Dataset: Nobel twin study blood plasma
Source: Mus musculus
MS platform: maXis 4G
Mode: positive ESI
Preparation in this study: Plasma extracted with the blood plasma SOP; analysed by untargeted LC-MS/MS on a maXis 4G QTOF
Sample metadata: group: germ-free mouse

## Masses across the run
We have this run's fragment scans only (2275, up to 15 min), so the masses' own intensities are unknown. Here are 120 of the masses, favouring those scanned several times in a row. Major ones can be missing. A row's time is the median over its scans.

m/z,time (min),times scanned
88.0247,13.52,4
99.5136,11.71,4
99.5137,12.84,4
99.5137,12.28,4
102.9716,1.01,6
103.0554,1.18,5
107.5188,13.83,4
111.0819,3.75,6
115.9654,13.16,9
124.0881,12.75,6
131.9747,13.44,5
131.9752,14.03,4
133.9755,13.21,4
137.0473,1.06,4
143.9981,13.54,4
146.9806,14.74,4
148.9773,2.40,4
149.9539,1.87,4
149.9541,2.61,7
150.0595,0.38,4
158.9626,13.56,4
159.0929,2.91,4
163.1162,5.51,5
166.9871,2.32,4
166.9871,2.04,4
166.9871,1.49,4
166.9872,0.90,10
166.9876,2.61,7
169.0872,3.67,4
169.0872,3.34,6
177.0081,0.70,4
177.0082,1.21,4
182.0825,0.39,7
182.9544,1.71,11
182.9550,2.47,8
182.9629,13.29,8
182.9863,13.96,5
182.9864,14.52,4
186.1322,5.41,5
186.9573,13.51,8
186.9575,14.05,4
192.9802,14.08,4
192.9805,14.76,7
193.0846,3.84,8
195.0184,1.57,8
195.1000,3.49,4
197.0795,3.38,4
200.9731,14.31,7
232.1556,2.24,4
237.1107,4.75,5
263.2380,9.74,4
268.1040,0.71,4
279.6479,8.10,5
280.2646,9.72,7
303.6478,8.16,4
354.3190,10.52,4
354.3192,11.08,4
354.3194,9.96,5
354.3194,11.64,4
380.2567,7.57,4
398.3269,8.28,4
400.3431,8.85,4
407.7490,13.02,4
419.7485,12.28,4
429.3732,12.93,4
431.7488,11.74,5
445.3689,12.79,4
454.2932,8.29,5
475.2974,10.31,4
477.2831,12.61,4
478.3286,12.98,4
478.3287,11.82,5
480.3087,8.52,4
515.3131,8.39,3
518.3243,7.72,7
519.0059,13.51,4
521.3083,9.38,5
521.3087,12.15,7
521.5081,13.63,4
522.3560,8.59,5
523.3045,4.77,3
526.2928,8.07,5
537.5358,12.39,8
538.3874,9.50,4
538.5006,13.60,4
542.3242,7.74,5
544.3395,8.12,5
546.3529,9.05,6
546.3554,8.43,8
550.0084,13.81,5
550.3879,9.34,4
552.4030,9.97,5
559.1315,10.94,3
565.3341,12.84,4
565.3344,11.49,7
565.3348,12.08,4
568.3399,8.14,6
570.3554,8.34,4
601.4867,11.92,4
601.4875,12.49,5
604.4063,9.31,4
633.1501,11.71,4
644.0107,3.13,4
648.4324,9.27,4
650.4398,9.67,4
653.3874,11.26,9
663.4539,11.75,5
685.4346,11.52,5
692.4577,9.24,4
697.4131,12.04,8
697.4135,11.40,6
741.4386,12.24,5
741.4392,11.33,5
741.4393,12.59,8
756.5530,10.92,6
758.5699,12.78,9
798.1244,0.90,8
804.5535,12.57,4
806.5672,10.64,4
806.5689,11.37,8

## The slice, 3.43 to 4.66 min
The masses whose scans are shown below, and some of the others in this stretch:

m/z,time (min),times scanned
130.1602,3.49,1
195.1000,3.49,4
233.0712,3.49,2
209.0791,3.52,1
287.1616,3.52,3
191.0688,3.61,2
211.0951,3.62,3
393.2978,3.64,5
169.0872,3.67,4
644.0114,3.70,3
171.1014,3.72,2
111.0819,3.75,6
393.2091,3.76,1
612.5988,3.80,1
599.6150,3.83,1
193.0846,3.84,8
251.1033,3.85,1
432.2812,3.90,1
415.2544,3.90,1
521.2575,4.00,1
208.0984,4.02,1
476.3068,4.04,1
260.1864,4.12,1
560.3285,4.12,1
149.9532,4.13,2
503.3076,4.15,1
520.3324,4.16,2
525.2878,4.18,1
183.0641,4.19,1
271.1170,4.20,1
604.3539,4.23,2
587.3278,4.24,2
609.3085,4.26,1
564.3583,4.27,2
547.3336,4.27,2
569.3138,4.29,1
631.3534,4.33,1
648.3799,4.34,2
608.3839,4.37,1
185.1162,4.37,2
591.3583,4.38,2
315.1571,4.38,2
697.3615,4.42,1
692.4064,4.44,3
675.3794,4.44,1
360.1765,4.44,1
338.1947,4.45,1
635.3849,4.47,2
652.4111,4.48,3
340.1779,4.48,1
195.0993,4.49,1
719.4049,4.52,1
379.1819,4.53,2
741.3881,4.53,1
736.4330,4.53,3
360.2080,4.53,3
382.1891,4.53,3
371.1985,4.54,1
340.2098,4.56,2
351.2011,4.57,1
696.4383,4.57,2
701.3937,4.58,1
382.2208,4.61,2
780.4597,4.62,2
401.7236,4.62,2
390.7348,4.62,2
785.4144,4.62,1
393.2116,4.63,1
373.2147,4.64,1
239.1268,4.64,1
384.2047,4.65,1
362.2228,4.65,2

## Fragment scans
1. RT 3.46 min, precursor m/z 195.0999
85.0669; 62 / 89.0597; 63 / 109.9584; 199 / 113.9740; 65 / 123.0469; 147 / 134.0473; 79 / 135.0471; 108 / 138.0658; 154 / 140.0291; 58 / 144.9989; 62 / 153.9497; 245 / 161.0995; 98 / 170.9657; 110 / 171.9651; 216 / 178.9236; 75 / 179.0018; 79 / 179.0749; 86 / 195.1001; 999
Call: Not annotated.

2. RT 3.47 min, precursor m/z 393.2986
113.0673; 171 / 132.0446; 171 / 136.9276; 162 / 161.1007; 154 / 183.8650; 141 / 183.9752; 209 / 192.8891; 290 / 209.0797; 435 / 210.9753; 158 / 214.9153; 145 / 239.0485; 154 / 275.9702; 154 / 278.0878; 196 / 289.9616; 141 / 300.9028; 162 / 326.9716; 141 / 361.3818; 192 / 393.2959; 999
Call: Best ion formula, uncertain: C22H42NaO4+. Another ion of the same compound would help confirm this. Some main peaks are unassigned, so the spectrum may be mixed.

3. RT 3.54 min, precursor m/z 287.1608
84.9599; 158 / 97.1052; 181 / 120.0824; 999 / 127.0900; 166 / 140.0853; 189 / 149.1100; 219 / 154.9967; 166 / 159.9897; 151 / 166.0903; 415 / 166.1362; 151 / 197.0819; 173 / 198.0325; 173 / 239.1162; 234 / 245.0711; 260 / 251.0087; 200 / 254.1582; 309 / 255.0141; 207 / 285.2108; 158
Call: No annotation.

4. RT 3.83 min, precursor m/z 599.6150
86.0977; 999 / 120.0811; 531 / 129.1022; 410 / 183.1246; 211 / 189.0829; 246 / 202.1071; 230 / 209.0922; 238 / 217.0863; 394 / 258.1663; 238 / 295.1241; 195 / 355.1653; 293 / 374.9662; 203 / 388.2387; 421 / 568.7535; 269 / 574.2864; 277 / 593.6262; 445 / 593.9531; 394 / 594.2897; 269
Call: Not annotated.

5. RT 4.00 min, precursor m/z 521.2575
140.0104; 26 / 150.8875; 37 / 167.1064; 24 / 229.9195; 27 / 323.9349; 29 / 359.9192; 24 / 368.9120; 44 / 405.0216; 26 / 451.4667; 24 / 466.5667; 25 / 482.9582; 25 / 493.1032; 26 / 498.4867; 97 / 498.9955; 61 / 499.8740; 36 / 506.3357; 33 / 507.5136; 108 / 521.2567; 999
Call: Best ion formula, uncertain: C22H42NaO12+. Another ion of the same compound would help confirm this.

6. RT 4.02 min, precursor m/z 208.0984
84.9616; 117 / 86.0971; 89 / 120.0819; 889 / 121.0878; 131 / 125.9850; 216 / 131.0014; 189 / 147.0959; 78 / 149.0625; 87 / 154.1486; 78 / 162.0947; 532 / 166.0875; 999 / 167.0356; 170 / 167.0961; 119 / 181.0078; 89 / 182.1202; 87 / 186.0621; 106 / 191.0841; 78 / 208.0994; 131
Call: Losses from the precursor: C2H2O to 166.0875.

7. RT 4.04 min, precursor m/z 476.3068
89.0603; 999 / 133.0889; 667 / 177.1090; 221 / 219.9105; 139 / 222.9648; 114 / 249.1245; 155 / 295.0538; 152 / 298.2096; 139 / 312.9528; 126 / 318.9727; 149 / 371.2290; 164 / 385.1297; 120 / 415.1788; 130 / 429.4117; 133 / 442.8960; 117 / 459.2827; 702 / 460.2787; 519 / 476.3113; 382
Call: Best ion formula, uncertain: C20H46NO11+.

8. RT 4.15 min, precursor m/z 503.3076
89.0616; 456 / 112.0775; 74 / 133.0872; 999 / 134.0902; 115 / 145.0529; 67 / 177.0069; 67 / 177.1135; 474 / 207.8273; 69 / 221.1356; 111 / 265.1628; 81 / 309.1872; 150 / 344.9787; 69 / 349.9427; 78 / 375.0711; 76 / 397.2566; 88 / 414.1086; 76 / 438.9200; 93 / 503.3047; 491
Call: Composition C22H47O12+; not identified further.

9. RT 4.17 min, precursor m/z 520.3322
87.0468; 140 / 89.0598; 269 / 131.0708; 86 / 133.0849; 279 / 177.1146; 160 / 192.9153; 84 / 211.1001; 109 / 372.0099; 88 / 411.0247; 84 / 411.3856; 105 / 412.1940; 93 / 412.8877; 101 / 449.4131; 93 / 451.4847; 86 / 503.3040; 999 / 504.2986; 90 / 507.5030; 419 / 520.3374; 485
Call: Likely undecaethylene glycol, OCCOCCOCCOCCOCCOCCOCCOCCOCCOCCOCCO (C22H46O12, [M+NH4]+).
Structure candidates for C22H46O12 [M+NH4]+, most likely first: undecaethylene glycol, OCCOCCOCCOCCOCCOCCOCCOCCOCCOCCOCCO 83%; something else 17%
Peak formulas, by exact mass: 520.3374 C22H50NO12+ (precursor); 504.2986 C21H46NO12+; 503.3040 C22H47O12+; 211.1001 C14H13NO+•; 177.1146 C11H15NO+•; 133.0849 C6H13O3+ (*CCOCCOCCO); 131.0708 C6H11O3+; 89.0598 C4H9O2+ (*CCOCCO)

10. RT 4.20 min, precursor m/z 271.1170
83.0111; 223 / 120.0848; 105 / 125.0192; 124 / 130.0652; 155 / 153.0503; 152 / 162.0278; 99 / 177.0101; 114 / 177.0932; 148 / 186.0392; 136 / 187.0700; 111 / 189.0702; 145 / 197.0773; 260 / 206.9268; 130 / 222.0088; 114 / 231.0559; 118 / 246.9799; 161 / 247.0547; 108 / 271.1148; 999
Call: Unknown.

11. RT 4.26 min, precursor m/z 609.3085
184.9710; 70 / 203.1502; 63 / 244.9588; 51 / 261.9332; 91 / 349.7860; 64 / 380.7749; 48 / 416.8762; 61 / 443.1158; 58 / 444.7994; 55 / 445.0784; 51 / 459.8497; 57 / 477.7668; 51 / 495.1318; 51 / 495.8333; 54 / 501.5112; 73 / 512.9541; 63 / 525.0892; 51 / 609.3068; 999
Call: Best ion formula, uncertain: C26H50NaO14+. Another ion of the same compound would help confirm this.

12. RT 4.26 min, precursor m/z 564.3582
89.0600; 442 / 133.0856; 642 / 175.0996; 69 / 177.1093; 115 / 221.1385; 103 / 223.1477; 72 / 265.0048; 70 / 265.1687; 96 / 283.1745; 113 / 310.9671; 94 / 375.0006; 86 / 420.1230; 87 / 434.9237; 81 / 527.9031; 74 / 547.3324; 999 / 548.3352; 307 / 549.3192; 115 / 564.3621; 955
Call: Likely dodecaethylene glycol, OCCOCCOCCOCCOCCOCCOCCOCCOCCOCCOCCOCCO (C24H50O13, [M+NH4]+).
Structure candidates for C24H50O13 [M+NH4]+, most likely first: dodecaethylene glycol, OCCOCCOCCOCCOCCOCCOCCOCCOCCOCCOCCOCCO 83%; something else 17%
Peak formulas, by exact mass: 564.3621 C24H54NO13+ (precursor); 547.3324 C24H51O13+; 283.1745 C12H27O7+ (*OCCOCCOCCOCCOCCOCCO); 223.1477 C17H19+; 221.1385 C10H21O5+ (*CCOCCOCCOCCOCCO); 133.0856 C6H13O3+ (*CCOCCOCCO); 89.0600 C4H9O2+ (*CCOCCO)

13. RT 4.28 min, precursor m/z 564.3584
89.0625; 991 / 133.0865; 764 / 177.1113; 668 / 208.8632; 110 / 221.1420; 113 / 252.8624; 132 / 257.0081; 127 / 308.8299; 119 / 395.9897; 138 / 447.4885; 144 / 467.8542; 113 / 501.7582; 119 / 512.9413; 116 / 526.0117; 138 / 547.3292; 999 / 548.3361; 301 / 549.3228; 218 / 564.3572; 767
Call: Likely dodecaethylene glycol, OCCOCCOCCOCCOCCOCCOCCOCCOCCOCCOCCOCCO (C24H50O13, [M+NH4]+).

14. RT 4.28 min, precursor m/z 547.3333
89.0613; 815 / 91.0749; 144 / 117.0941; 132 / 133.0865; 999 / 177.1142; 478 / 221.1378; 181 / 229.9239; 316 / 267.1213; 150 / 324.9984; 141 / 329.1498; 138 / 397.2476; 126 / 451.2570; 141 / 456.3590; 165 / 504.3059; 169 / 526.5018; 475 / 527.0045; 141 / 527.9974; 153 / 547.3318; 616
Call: Comes out with scan 12, and the two masses fit one molecule, C24H50O13, as [M+NH4]+ there and [M+H]+ here. Likely dodecaethylene glycol, OCCOCCOCCOCCOCCOCCOCCOCCOCCOCCOCCOCCO (C24H50O13, [M+H]+). Some main peaks are unassigned, so the spectrum may be mixed.

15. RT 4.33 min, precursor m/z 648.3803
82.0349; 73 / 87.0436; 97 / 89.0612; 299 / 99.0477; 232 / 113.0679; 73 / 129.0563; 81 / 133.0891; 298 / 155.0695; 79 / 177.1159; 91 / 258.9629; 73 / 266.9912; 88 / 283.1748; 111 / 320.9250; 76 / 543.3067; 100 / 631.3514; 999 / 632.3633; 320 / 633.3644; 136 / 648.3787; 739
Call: Best ion formula, uncertain: C28H58NO15+. This scan alone may not settle the call.
Peak formulas, by exact mass: 648.3787 C28H58NO15+ (precursor); 631.3514 C28H55O15+; 543.3067 C27H45NO10+•; 283.1748 C12H27O7+; 155.0695 C8H11O3+; 133.0891 C9H11N+•; 87.0436 C4H7O2+

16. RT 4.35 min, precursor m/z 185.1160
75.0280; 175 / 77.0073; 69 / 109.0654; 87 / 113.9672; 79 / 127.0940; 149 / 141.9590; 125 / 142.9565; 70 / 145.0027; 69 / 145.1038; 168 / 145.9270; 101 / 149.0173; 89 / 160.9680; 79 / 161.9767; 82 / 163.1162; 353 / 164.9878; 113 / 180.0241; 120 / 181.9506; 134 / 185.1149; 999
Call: Not annotated.

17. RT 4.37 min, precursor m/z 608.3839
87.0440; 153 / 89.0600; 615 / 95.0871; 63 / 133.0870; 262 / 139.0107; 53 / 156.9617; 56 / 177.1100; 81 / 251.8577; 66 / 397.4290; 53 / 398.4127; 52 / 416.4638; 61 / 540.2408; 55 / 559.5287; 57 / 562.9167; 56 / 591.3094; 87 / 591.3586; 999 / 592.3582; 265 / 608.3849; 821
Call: Likely HO-PEG13-OH, OCCOCCOCCOCCOCCOCCOCCOCCOCCOCCOCCOCCOCCO (C26H54O14, [M+NH4]+).
Structure candidates for C26H54O14 [M+NH4]+, most likely first: HO-PEG13-OH, OCCOCCOCCOCCOCCOCCOCCOCCOCCOCCOCCOCCOCCO 84%; something else 16%
Peak formulas, by exact mass: 608.3849 C26H58NO14+ (precursor); 591.3586 C26H55O14+; 89.0600 C4H9O2+ (*CCOCCO); 87.0440 C4H7O2+

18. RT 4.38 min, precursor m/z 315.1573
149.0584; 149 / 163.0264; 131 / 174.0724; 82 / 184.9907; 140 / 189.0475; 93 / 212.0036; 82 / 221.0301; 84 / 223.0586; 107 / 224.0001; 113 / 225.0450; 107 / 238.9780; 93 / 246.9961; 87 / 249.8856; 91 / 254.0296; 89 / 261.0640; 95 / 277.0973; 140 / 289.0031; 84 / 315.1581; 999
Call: Best ion formula, uncertain: C17H24NaO4+. Another ion of the same compound would help confirm this.

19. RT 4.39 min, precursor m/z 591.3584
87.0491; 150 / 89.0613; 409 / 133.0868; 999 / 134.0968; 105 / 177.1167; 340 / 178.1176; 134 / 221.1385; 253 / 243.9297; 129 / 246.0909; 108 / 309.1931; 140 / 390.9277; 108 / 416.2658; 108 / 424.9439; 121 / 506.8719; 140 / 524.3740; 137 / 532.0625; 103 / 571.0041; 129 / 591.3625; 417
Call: Comes out with scan 17, and together they fit one molecule, C26H54O14, as [M+NH4]+ there and [M+H]+ here. Likely HO-PEG13-OH, OCCOCCOCCOCCOCCOCCOCCOCCOCCOCCOCCOCCOCCO (C26H54O14, [M+H]+). Some main peaks are unassigned, so the spectrum may be mixed.

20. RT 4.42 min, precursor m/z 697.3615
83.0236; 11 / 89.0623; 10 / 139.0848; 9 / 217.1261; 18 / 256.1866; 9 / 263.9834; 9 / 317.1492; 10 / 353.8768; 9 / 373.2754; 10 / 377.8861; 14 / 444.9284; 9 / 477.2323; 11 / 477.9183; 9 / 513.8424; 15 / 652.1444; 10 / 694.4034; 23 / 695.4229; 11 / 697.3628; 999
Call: Best ion formula, uncertain: C30H58NaO16+. Another ion of the same compound would help confirm this.

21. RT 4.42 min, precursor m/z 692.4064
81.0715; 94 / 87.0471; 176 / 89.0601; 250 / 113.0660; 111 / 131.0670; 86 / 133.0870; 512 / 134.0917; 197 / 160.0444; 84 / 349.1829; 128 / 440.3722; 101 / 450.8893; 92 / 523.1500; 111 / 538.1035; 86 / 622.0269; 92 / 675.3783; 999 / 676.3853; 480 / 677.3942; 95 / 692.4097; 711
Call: C30H62NO16+; most likely C30H58O16 as [M+NH4]+. No structure assigned. This scan alone may not settle the call.
Structure candidates for C30H58O16 [M+NH4]+, most likely first: OCCOCCOCCOCCOCCOCCOC1COC2C(OCCOCCOCCOCCOCCOCCO)COC12 (in silico) 7%; O=C(O)CCCCC(=O)OCCOCCOCCOCCOCCOCCOCCOCCOCCOCCOCCOCCO 3%; O=C(CCCCC(=O)OCCOCCOCCOCCOCCOCCO)OCCOCCOCCOCCOCCOCCO (in silico) 3%; something else 87%
Peak formulas, by exact mass: 692.4097 C30H62NO16+ (precursor); 675.3783 C30H59O16+; 349.1829 C26H23N+•; 89.0601 C4H9O2+

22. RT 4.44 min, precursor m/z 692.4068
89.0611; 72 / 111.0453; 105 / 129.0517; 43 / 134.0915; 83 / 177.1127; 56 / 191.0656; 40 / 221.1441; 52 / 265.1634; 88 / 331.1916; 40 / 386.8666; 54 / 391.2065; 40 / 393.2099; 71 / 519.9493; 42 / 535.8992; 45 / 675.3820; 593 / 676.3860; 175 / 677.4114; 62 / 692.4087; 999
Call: C30H62NO16+; most likely C30H58O16 as [M+NH4]+. No structure assigned. This scan alone may not settle the call.
Structure candidates for C30H58O16 [M+NH4]+, most likely first: OCCOCCOCCOCCOCCOCCOC1COC2C(OCCOCCOCCOCCOCCOCCO)COC12 (in silico) 7%; O=C(O)CCCCC(=O)OCCOCCOCCOCCOCCOCCOCCOCCOCCOCCOCCOCCO 3%; O=C(CCCCC(=O)OCCOCCOCCOCCOCCOCCO)OCCOCCOCCOCCOCCOCCO (in silico) 3%; something else 87%
Peak formulas, by exact mass: 692.4087 C30H62NO16+ (precursor); 675.3820 C30H59O16+; 331.1916 C20H27O4+; 265.1634 C12H25O6+; 177.1127 C8H17O4+

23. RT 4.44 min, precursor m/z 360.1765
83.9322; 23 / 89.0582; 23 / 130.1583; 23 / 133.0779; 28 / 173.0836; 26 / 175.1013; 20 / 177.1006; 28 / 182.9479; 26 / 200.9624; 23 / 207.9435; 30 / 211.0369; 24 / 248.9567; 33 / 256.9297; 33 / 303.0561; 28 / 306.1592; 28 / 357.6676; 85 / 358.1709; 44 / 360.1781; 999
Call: Not annotated.

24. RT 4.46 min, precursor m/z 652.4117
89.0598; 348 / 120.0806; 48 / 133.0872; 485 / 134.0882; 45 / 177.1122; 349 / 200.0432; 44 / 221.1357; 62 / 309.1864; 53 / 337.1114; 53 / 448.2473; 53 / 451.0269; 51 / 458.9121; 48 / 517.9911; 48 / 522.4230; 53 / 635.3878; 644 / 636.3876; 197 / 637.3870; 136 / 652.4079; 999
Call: Likely HO-PEG14-OH, OCCOCCOCCOCCOCCOCCOCCOCCOCCOCCOCCOCCOCCOCCO (C28H58O15, [M+NH4]+). This scan alone may not settle the call.
Structure candidates for C28H58O15 [M+NH4]+, most likely first: HO-PEG14-OH, OCCOCCOCCOCCOCCOCCOCCOCCOCCOCCOCCOCCOCCOCCO 72%; something else 28%
Peak formulas, by exact mass: 652.4079 C28H62NO15+ (precursor); 635.3878 C28H59O15+; 337.1114 C13H21O10+; 309.1864 C21H25O2+; 177.1122 C8H17O4+ (*CCOCCOCCOCCO); 89.0598 C4H9O2+ (*CCOCCO)

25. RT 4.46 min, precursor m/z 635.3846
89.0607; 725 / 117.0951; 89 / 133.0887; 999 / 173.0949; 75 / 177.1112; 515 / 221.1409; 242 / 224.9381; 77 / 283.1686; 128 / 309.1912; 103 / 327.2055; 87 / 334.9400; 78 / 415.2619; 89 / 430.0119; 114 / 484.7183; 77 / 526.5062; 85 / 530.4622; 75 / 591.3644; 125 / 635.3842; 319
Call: Comes out with scan 24, and together they fit one molecule, C28H58O15, as [M+NH4]+ there and [M+H]+ here. The ion is then C28H59O15+.

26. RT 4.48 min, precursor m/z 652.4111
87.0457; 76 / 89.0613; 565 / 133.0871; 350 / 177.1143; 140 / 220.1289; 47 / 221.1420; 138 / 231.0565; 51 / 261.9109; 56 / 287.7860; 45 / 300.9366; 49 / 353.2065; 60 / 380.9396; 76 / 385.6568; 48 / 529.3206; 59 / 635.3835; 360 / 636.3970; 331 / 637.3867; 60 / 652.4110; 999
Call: Composition C28H62NO15+; not identified further.

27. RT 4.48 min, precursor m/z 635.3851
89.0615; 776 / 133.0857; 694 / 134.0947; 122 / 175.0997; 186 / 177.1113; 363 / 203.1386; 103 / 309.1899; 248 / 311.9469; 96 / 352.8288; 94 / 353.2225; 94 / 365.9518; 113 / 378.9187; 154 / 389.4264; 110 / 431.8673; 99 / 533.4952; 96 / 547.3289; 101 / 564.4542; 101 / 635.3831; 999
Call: Comes out with scan 24, and together they fit one molecule, C28H58O15, as [M+NH4]+ there and [M+H]+ here. So this ion is probably C28H59O15+.

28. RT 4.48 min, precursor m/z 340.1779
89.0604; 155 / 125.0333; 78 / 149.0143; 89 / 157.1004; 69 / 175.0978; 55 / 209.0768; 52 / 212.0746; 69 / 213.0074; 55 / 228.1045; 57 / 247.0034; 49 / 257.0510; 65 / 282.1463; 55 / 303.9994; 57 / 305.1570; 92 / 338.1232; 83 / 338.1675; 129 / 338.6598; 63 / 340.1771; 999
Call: Unassigned.

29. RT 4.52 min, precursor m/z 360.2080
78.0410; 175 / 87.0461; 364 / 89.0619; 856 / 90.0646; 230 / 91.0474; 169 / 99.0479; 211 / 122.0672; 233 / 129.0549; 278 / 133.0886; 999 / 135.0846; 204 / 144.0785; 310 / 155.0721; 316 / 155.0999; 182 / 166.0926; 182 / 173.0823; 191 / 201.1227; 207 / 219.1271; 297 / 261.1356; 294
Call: No confident match or formula.

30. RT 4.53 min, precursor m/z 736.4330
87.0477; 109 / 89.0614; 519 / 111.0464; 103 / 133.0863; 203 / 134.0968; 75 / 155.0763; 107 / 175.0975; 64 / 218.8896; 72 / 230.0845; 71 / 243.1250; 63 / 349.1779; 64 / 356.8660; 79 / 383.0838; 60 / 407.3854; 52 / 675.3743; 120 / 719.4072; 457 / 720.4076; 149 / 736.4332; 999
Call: Losses from the precursor: NH3 to 719.4072.

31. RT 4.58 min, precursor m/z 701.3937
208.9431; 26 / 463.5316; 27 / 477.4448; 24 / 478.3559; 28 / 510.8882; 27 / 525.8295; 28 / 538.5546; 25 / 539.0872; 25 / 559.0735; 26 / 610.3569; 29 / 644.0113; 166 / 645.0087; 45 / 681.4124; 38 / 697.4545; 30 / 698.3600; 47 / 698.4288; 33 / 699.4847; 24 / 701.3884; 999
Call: Best ion formula, uncertain: C30H62NaO16+. Another ion of the same compound would help confirm this.

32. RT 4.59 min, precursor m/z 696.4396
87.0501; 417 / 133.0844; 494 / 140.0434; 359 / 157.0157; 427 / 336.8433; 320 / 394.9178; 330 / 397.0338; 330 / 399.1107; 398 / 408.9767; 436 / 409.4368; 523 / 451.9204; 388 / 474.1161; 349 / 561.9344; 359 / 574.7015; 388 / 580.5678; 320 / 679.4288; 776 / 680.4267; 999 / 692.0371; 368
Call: Best ion formula, uncertain: C30H66NO16+. This scan alone may not settle the call. Some main peaks are unassigned, so the spectrum may be mixed.

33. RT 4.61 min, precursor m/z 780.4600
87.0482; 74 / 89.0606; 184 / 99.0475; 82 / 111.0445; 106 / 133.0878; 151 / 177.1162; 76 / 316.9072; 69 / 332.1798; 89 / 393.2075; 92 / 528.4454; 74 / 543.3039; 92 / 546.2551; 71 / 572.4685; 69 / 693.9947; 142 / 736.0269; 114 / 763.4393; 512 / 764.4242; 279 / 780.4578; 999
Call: No confident match or formula.

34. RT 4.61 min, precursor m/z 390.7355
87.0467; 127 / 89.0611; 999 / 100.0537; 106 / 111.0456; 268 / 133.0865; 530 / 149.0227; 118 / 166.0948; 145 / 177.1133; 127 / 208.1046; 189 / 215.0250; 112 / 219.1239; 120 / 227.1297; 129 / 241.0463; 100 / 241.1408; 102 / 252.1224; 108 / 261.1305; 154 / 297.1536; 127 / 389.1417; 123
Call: Unassigned.

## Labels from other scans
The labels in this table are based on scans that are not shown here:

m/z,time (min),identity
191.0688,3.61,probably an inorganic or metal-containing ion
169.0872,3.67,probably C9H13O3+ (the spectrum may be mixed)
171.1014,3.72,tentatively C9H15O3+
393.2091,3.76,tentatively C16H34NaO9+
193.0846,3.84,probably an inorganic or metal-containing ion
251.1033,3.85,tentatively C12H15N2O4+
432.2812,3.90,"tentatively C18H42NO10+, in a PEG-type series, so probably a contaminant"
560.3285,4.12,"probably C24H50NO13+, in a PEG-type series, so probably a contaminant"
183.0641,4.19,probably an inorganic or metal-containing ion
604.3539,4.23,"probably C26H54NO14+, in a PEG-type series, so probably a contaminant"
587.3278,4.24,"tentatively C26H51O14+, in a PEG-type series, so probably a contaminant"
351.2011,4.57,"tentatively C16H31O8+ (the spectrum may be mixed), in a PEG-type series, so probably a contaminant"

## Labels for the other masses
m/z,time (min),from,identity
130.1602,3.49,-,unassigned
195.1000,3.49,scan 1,unassigned
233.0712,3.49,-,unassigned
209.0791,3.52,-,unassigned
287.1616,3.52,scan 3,unassigned
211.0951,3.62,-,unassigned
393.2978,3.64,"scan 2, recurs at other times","tentatively C22H42NaO4+ (the spectrum may be mixed) (perhaps background, or a peak's tail)"
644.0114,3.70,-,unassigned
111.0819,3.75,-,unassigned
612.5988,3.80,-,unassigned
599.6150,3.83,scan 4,unassigned
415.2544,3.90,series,"probably a PEG-type polymer or detergent, one of a series with steps of C2H4O"
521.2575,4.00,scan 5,tentatively C22H42NaO12+
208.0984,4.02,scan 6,unassigned
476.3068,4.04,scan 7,"tentatively C20H46NO11+, in a PEG-type series, so probably a contaminant"
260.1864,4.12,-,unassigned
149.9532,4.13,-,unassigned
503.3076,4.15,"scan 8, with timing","probably [M+H]+ of the molecule that gives 520.3324 (likely undecaethylene glycol), usually a lab contaminant"
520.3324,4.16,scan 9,"likely undecaethylene glycol, C22H46O12 [M+NH4]+, usually a lab contaminant"
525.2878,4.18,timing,"probably [M+Na]+ of the molecule that gives 520.3324 (likely undecaethylene glycol), usually a lab contaminant"
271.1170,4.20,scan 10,unassigned
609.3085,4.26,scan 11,tentatively C26H50NaO14+
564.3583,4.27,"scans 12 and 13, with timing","probably [M+NH4]+ of the molecule that gives 547.3336 (likely dodecaethylene glycol), usually a lab contaminant"
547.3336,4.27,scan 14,"likely dodecaethylene glycol, C24H50O13 [M+H]+ (the spectrum may be mixed), usually a lab contaminant"
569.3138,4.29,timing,"probably [M+Na]+ of the molecule that gives 547.3336 (likely dodecaethylene glycol), usually a lab contaminant"
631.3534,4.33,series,"probably a PEG-type polymer or detergent, one of a series with steps of C2H4O"
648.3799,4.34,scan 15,"tentatively C28H58NO15+, in a PEG-type series, so probably a contaminant"
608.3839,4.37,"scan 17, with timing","probably [M+NH4]+ of the molecule that gives 591.3583 (likely HO-PEG13-OH), usually a lab contaminant"
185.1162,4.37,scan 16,unassigned
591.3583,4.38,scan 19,"likely HO-PEG13-OH, C26H54O14 [M+H]+ (the spectrum may be mixed), usually a lab contaminant"
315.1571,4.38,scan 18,tentatively C17H24NaO4+
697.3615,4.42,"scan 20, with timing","probably [M+Na]+ of the molecule that gives 692.4064 (C30H58O16), in a PEG-type series, so probably a contaminant"
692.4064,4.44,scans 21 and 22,"probably C30H58O16 [M+NH4]+, in a PEG-type series, so probably a contaminant"
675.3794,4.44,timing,"probably [M+H]+ of the molecule that gives 692.4064 (C30H58O16), in a PEG-type series, so probably a contaminant"
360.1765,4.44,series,"probably a PEG-type polymer or detergent, one of a series with steps of C2H4O"
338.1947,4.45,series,"probably a PEG-type polymer or detergent, one of a series with steps of C2H4O"
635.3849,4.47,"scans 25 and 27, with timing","probably [M+H]+ of the molecule that gives 652.4111 (likely HO-PEG14-OH), usually a lab contaminant"
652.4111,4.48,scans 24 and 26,"likely HO-PEG14-OH, C28H58O15 [M+NH4]+, usually a lab contaminant"
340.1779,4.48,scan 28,unassigned
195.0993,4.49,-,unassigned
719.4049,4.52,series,"probably a PEG-type polymer or detergent, one of a series with steps of C2H4O"
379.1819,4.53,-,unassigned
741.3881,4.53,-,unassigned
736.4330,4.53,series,"probably a PEG-type polymer or detergent, one of a series with steps of C2H4O"
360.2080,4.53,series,"probably a PEG-type polymer or detergent, one of a series with steps of C2H4O"
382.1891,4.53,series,"probably a PEG-type polymer or detergent, one of a series with steps of C2H4O"
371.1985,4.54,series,"probably a PEG-type polymer or detergent, one of a series with steps of C2H4O"
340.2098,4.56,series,"probably a PEG-type polymer or detergent, one of a series with steps of C2H4O"
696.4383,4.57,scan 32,"tentatively C30H66NO16+ (the spectrum may be mixed), in a PEG-type series, so probably a contaminant"
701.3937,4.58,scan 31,tentatively C30H62NaO16+
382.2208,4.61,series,"probably a PEG-type polymer or detergent, one of a series with steps of C2H4O"
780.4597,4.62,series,"probably a PEG-type polymer or detergent, one of a series with steps of C2H4O"
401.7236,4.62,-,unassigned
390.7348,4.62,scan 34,unassigned
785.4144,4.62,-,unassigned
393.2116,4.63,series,"probably a PEG-type polymer or detergent, one of a series with steps of C2H4O"
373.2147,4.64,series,"probably a PEG-type polymer or detergent, one of a series with steps of C2H4O"
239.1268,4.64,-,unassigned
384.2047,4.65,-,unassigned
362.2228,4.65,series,"probably a PEG-type polymer or detergent, one of a series with steps of C2H4O"

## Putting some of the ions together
- At 4.16 min, 3 masses probably come from one molecule, likely undecaethylene glycol (C22H46O12), usually a lab contaminant: 520.3324 [M+NH4]+, 503.3076 [M+H]+ and 525.2878 [M+Na]+.
- At 4.27 min, 3 masses probably come from one molecule, likely dodecaethylene glycol (C24H50O13), usually a lab contaminant: 547.3336 [M+H]+, 569.3138 [M+Na]+ and 564.3583 [M+NH4]+.
- At 4.38 min, 2 masses probably come from one molecule, likely HO-PEG13-OH (C26H54O14), usually a lab contaminant: 591.3583 [M+H]+ and 608.3839 [M+NH4]+.
- At 4.44 min, 3 masses probably come from one molecule, C30H58O16, in a PEG-type series, so probably a contaminant: 692.4064 [M+NH4]+, 675.3794 [M+H]+ and 697.3615 [M+Na]+.
- At 4.48 min, 2 masses probably come from one molecule, likely HO-PEG14-OH (C28H58O15), usually a lab contaminant: 652.4111 [M+NH4]+ and 635.3849 [M+H]+.